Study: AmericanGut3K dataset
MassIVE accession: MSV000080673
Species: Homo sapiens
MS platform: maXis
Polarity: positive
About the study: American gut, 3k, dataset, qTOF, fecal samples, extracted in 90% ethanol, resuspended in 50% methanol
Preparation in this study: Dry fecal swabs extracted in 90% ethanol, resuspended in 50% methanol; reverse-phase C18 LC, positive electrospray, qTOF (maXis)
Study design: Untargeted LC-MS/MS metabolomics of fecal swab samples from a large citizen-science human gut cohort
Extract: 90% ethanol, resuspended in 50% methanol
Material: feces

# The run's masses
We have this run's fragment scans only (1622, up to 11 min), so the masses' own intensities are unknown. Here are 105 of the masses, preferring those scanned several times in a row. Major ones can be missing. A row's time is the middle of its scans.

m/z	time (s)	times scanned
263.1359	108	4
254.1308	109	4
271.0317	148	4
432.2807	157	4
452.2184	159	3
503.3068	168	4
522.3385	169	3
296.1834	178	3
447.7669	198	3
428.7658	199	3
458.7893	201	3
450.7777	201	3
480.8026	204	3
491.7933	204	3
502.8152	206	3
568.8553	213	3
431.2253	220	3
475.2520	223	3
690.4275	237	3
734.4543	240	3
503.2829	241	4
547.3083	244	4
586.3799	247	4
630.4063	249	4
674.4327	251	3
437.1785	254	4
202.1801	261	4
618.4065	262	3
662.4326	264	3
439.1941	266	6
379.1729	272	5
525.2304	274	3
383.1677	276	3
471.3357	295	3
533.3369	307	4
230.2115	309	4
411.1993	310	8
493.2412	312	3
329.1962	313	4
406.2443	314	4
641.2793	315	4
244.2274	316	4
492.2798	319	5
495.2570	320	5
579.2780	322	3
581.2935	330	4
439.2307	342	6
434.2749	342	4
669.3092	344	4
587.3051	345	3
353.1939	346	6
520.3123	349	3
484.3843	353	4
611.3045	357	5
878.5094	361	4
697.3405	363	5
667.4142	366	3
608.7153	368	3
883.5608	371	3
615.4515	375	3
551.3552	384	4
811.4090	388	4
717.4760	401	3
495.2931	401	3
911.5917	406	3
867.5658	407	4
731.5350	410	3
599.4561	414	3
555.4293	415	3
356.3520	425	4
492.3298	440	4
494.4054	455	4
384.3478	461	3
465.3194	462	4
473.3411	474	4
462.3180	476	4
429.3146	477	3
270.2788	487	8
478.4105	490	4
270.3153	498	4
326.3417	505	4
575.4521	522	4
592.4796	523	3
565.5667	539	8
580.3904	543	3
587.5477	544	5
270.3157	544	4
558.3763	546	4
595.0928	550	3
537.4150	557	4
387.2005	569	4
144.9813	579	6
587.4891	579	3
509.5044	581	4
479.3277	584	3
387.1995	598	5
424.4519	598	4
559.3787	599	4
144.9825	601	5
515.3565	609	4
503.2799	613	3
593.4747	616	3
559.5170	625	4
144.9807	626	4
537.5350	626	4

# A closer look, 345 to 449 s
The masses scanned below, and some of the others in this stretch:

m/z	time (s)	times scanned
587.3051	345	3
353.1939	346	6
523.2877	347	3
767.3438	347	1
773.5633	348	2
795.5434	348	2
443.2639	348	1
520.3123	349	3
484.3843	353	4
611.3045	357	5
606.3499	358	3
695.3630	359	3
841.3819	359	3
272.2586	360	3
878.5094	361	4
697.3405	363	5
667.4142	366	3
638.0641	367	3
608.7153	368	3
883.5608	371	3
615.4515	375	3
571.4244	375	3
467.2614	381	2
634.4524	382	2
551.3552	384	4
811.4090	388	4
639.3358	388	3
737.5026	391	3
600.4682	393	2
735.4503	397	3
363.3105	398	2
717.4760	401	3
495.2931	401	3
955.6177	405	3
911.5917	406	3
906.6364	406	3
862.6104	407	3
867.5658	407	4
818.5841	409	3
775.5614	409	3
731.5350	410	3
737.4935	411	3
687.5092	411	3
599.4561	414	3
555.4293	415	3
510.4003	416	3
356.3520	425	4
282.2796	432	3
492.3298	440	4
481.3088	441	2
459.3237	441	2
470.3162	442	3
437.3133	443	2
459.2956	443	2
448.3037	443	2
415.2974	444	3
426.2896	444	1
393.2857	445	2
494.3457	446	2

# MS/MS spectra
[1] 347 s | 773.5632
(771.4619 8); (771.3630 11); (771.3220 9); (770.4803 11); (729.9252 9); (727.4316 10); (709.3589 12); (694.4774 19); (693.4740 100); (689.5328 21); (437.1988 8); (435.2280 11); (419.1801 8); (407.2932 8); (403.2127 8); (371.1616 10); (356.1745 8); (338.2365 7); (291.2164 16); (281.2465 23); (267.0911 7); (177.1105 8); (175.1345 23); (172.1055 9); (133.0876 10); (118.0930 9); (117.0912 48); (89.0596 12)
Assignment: Ion formula probably C39H81O14+. A better scan would help confirm this. Confidence 0.73.
Peaks:
- 89.0596 C4H9O2+
- 117.0912 C6H13O2+
- 281.2465 C18H33O2+
- 291.2164 C15H31O5+
- 403.2127 C23H31O6+
- 407.2932 C28H39O2+
- 693.4740 C36H69O12+
Candidates for C39H80O14 [M+H]+, with the chance of each:
- CC(O)COC(C)COC(C)COC(C)COC(C)COC(C)COC(C)COC(C)COC(C)COC(C)COC(C)COC(C)COC(C)CO (24%)
- something else (76%)

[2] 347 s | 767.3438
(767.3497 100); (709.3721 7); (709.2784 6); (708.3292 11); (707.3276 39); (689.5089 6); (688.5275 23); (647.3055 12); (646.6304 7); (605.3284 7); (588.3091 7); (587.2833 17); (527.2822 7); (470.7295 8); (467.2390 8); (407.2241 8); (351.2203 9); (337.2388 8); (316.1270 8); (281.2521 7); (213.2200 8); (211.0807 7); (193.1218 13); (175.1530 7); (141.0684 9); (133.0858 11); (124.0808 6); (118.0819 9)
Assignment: Ion formula probably C36H56NaO16+. A better scan would help confirm this. Confidence 0.73.
Peaks:
- 193.1218 C12H17O2+
- 211.0807 C7H15O7+
- 213.2200 C14H29O+
- 316.1270 C16H21NaO5+•
- 337.2388 C20H33O4+
- 467.2390 C26H36NaO6+
- 587.2833 C30H44NaO10+
- 767.3497 precursor

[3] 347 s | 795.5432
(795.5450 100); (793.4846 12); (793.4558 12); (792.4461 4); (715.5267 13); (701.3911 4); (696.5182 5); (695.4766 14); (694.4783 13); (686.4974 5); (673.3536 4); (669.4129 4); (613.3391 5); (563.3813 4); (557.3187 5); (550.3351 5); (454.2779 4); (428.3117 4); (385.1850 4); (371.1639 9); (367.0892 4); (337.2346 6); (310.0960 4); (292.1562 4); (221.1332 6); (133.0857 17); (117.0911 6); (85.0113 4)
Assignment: Ion formula probably C39H80NaO14+. This ion alone may not settle the call.

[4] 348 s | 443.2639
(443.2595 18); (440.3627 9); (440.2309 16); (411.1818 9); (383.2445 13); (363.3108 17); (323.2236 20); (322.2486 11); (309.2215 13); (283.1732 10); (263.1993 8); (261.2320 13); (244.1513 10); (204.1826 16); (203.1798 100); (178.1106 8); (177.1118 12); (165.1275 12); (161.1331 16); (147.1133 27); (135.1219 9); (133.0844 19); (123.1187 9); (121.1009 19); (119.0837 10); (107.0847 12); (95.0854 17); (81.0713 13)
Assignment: Ion formula probably C23H39O8+. Confidence 0.81.
Peaks:
- 95.0854 C7H11+
- 107.0847 C8H11+
- 121.1009 C9H13+
- 161.1331 C12H17+
- 165.1275 C11H17O+
- 203.1798 C15H23+
- 263.1993 C17H27O2+
- 283.1732 C12H27O7+
- 309.2215 C22H29O+
- 322.2486 C20H34O3+•
- 383.2445 C21H35O6+ loss of C2H4O2
- 443.2595 precursor

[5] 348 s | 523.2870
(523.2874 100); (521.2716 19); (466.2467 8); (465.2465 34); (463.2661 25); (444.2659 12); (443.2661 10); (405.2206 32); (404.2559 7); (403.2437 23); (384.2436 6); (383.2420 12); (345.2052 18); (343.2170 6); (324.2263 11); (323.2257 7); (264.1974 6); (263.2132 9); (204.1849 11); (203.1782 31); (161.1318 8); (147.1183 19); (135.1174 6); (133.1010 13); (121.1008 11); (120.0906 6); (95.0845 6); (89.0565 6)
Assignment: C26H44NaO9+; most likely C26H44O9 as [M+Na]+. No structure assigned.

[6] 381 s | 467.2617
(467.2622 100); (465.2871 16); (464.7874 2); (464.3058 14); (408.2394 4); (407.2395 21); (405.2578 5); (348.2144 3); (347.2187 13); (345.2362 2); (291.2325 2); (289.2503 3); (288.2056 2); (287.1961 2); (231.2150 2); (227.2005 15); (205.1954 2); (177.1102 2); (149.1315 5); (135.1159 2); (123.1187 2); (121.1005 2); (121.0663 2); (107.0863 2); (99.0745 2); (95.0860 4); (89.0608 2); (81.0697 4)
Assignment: C23H40NaO8+; most likely C23H40O8 as [M+Na]+. No structure assigned. Confidence 0.90.
Peaks:
- 81.0697 C6H9+
- 95.0860 C7H11+
- 107.0863 C8H11+
- 121.1005 C9H13+
- 135.1159 C10H15+
- 149.1315 C11H17+
- 205.1954 C15H25+
- 227.2005 C14H27O2+
- 287.1961 C17H28NaO2+
- 291.2325 C19H31O2+
- 405.2578 C22H38NaO5+ loss of CH2O3
- 407.2395 C21H36NaO6+ loss of C2H4O2
- 467.2622 precursor

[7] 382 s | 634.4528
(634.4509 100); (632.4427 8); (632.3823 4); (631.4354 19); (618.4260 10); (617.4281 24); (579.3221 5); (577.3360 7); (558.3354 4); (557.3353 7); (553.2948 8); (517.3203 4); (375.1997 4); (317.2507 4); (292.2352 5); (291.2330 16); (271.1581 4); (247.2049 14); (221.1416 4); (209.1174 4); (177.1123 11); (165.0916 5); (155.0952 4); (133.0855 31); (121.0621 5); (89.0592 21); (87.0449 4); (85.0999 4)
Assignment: [M+NH4]+ of C33H60O10: Nonoxynol-9, CCCCCCCCCc1ccc(OCCOCCOCCOCCOCCOCCOCCOCCOCCO)cc1, or an isomer much like it. Confidence 0.90.
Peaks:
- 87.0449 C4H7O2+
- 89.0592 C4H9O2+
- 165.0916 C10H13O2+
- 209.1174 C12H17O3+
- 221.1416 C13H19NO2+•
- 247.2049 C17H27O+
- 291.2330 C19H31O2+
- 375.1997 C18H31O8+
- 517.3203 C26H47NO9+•
- 617.4281 C33H61O10+ loss of NH3
- 634.4509 precursor
Candidates for C33H60O10 [M+NH4]+, with the chance of each:
- Nonoxynol-9, CCCCCCCCCc1ccc(OCCOCCOCCOCCOCCOCCOCCOCCOCCO)cc1 (49%)
- CCC(C)CCC(CC)c1ccc(OCCOCCOCCOCCOCCOCCOCCOCCOCCO)cc1 (3%)
- something else (48%)

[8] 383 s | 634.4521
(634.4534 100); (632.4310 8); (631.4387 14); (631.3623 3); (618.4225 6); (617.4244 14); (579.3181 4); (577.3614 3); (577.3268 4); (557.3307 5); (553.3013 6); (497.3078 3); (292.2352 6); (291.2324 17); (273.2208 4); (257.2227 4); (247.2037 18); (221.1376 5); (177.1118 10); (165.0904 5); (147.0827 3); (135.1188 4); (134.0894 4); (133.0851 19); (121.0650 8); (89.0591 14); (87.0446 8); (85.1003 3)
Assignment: Composition C33H64NO10+; not identified further. Confidence 0.99. Class: Phenol ethers.
Peaks:
- 85.1003 C6H13+
- 87.0446 C4H7O2+
- 89.0591 C4H9O2+
- 121.0650 C8H9O+
- 165.0904 C10H13O2+
- 221.1376 C10H21O5+
- 247.2037 C17H27O+
- 273.2208 C19H29O+
- 291.2324 C19H31O2+
- 617.4244 C33H61O10+ loss of NH3
- 618.4225 C32H60NO10+ loss of CH4
- 634.4534 precursor

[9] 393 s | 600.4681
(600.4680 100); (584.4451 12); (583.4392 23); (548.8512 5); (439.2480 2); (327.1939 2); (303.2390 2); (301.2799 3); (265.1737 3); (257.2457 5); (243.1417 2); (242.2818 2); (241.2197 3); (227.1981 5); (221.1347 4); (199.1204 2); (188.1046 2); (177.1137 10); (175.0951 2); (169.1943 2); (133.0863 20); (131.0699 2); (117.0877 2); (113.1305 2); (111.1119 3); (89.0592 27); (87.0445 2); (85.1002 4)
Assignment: Composition C30H66NO10+; not identified further. Confidence 0.99. Class: Organooxygen compounds.
Peaks:
- 85.1002 C6H13+
- 87.0445 C4H7O2+
- 89.0592 C4H9O2+
- 131.0699 C6H11O3+
- 169.1943 C12H25+
- 175.0951 C8H15O4+
- 257.2457 C16H33O2+
- 583.4392 C30H63O10+ loss of NH3
- 600.4680 precursor

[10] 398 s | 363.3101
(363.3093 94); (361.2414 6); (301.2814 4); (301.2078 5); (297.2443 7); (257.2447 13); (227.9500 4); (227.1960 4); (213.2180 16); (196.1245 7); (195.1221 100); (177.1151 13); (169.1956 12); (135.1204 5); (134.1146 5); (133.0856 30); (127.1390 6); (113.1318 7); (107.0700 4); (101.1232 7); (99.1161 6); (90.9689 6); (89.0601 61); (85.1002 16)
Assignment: [M+H]+ of C20H42O5. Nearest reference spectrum 3,6,9,12-Tetraoxatetracosan-1-ol, CCCCCCCCCCCCOCCOCCOCCOCCO; the fit is partial, so an isomer is as likely. Chain isomers are possible.
Peaks:
- 169.1956 C12H25+
- 195.1221 C8H19O5+
- 363.3093 precursor

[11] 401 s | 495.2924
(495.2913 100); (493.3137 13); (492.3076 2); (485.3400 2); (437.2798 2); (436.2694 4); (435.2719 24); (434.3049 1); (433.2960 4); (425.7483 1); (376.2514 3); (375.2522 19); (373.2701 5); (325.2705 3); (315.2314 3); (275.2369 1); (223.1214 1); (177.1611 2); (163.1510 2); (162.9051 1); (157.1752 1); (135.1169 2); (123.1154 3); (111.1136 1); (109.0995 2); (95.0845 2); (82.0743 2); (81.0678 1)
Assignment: C25H44NaO8+; most likely C25H44O8 as [M+Na]+. No structure assigned. Confidence 0.93. Class: Carboxylic acids and derivatives.
Peaks:
- 95.0845 C7H11+
- 135.1169 C10H15+
- 275.2369 C19H31O+
- 325.2705 C18H38NaO3+
- 373.2701 C22H38NaO3+
- 435.2719 C23H40NaO6+ loss of C2H4O2
- 495.2913 precursor

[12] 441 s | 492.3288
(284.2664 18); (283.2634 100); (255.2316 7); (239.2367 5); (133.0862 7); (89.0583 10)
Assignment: Ion formula probably C28H46NO6+. A better scan would help confirm this. Confidence 0.71.
Peaks:
- 239.2367 C16H31O+
- 255.2316 C16H31O2+
- 283.2634 C18H35O2+

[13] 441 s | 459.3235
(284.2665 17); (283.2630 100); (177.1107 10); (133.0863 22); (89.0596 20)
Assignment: Ion formula probably C27H43N2O4+. A better scan would help confirm this. Confidence 0.63.
Peaks:
- 283.2630 C18H35O2+

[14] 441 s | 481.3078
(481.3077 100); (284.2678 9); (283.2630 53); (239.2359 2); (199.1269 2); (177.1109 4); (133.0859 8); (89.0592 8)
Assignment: Ion formula probably C29H46KO3+. This ion alone may not settle the call. Confidence 0.60.
Peaks:
- 239.2359 C16H31O+
- 283.2630 C18H35O2+
- 481.3077 precursor

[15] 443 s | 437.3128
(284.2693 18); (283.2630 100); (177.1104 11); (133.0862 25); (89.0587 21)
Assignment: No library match. No formula scored well. Fragments with one fitting formula: 89.0587 C4H9O2+.

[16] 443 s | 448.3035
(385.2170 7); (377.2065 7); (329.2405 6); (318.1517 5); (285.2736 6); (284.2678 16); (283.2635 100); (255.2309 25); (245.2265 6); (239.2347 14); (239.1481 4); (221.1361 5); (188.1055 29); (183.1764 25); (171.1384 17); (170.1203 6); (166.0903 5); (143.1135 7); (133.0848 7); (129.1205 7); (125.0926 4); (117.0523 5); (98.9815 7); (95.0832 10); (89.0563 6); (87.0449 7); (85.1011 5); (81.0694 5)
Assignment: Ion formula probably C26H42NO5+. A better scan would help confirm this. Confidence 0.86.
Peaks:
- 81.0694 C6H9+
- 85.1011 C6H13+
- 171.1384 C10H19O2+
- 188.1055 C12H14NO+
- 245.2265 C18H29+
- 255.2309 C16H31O2+
- 283.2635 C18H35O2+

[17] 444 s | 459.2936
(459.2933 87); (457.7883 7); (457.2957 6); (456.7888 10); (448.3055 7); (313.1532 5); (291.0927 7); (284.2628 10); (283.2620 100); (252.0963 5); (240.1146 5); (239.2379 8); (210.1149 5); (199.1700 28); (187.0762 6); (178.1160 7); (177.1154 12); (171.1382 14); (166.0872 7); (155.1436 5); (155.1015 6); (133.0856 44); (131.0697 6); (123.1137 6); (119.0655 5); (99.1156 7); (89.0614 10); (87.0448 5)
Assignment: Ion formula probably C24H43O8+. A better scan would help confirm this. Confidence 0.78.
Peaks:
- 87.0448 C4H7O2+
- 99.1156 C7H15+
- 131.0697 C6H11O3+
- 155.1436 C10H19O+
- 171.1382 C10H19O2+
- 187.0762 C12H11O2+
- 199.1700 C12H23O2+
- 239.2379 C16H31O+
- 283.2620 C18H35O2+
- 459.2933 precursor

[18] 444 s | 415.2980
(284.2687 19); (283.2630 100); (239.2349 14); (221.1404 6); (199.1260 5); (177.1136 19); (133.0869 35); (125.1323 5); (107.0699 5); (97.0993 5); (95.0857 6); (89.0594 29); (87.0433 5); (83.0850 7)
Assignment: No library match. No formula scored well. Fragments with one fitting formula: 107.0699 C4H11O3+, 95.0857 C7H11+, 89.0594 C4H9O2+, 83.0850 C6H11+.

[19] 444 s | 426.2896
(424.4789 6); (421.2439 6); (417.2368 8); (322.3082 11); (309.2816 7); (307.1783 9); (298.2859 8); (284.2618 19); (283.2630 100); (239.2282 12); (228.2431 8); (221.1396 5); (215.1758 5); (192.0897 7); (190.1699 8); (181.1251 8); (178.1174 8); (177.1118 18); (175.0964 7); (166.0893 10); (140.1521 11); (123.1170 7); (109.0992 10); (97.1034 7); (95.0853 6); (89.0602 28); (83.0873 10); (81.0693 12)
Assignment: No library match. No formula scored well. Fragments with one fitting formula: 123.1170 C9H15+, 95.0853 C7H11+, 89.0602 C4H9O2+, 81.0693 C6H9+.

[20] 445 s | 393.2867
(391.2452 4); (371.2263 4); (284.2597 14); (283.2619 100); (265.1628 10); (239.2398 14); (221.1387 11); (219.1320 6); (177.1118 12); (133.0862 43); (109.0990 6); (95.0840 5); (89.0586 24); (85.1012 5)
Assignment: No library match. Tentative formulas, best first: C20H41O7+, score 0.18. Fragments with one fitting formula: 89.0586 C4H9O2+.

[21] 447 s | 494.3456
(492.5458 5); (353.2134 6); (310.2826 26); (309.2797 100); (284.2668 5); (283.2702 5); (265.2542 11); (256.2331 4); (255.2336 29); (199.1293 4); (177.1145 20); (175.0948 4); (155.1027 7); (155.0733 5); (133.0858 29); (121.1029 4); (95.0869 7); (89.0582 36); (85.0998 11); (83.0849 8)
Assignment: Ion formula probably C28H48NO6+. A better scan would help confirm this. Confidence 0.78.
Peaks:
- 83.0849 C6H11+
- 309.2797 C20H37O2+

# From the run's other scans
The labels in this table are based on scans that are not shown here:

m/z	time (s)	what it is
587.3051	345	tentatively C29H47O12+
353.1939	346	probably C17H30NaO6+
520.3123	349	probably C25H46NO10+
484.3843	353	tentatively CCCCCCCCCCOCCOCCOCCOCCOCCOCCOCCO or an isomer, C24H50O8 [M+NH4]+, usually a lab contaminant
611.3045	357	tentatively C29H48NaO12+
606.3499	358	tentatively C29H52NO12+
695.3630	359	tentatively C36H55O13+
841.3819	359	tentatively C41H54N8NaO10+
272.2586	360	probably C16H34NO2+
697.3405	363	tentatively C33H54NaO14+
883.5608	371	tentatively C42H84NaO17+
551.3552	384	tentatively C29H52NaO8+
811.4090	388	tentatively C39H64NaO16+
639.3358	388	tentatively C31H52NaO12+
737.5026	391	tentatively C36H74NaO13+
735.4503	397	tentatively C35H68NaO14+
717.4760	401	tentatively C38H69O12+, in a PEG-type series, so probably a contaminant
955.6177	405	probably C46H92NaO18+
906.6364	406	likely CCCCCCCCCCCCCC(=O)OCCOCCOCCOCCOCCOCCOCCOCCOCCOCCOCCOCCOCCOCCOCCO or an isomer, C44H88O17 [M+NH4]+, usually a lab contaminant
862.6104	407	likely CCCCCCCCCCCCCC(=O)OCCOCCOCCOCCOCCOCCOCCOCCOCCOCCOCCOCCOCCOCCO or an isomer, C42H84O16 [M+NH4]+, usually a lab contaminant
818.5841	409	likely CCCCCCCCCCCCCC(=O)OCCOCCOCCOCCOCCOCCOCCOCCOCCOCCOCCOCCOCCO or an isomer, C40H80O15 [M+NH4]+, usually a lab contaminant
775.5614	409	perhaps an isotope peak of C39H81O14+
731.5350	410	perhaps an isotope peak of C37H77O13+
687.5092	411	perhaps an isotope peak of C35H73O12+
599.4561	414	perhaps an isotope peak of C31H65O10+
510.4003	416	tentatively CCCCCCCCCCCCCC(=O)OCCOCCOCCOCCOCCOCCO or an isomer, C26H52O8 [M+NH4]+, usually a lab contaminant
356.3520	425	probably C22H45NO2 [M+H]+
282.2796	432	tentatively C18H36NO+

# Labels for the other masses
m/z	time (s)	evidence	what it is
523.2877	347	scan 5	probably C26H44O9 [M+Na]+
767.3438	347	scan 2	tentatively C36H56NaO16+
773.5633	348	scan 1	tentatively C39H81O14+
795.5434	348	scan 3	tentatively C39H80NaO14+
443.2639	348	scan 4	tentatively C23H39O8+
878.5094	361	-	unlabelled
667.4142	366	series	likely a PEG-type polymer or detergent, one of a series with steps of C2H4O
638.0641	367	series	likely a PEG-type polymer or detergent, one of a series with steps of C2H4O
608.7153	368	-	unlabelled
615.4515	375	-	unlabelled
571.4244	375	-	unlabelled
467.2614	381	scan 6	probably C23H40O8 [M+Na]+
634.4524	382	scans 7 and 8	Nonoxynol-9 or an isomer, C33H60O10 [M+NH4]+, usually a lab contaminant
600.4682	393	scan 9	C30H66NO10+, in a PEG-type series, so probably a contaminant
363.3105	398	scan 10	tentatively 3,6,9,12-Tetraoxatetracosan-1-ol or an isomer, C20H42O5 [M+H]+, usually a lab contaminant
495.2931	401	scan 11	probably C25H44O8 [M+Na]+
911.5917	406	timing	probably [M+Na]+ of the molecule that gives 906.6364 (C44H88O17), usually a lab contaminant
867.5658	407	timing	probably [M+Na]+ of the molecule that gives 862.6104 (C42H84O16), usually a lab contaminant
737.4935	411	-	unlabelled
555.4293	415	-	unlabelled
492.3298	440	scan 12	tentatively C28H46NO6+
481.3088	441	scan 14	tentatively C29H46KO3+
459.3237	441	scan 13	tentatively C27H43N2O4+
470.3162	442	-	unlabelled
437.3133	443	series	likely a PEG-type polymer or detergent, one of a series with steps of C2H4O
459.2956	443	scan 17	tentatively C24H43O8+
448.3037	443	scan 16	tentatively C26H42NO5+
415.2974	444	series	likely a PEG-type polymer or detergent, one of a series with steps of C2H4O
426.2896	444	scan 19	unlabelled
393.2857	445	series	likely a PEG-type polymer or detergent, one of a series with steps of C2H4O
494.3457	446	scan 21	tentatively C28H48NO6+

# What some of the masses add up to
- At 406 s, 2 masses probably come from one molecule, likely CCCCCCCCCCCCCC(=O)OCCOCCOCCOCCOCCOCCOCCOCCOCCOCCOCCOCCOCCOCCOCCO or an isomer (C44H88O17), usually a lab contaminant: 906.6364 [M+NH4]+ and 911.5917 [M+Na]+.
- At 407 s, 2 masses probably come from one molecule, likely CCCCCCCCCCCCCC(=O)OCCOCCOCCOCCOCCOCCOCCOCCOCCOCCOCCOCCOCCOCCO or an isomer (C42H84O16), usually a lab contaminant: 862.6104 [M+NH4]+ and 867.5658 [M+Na]+.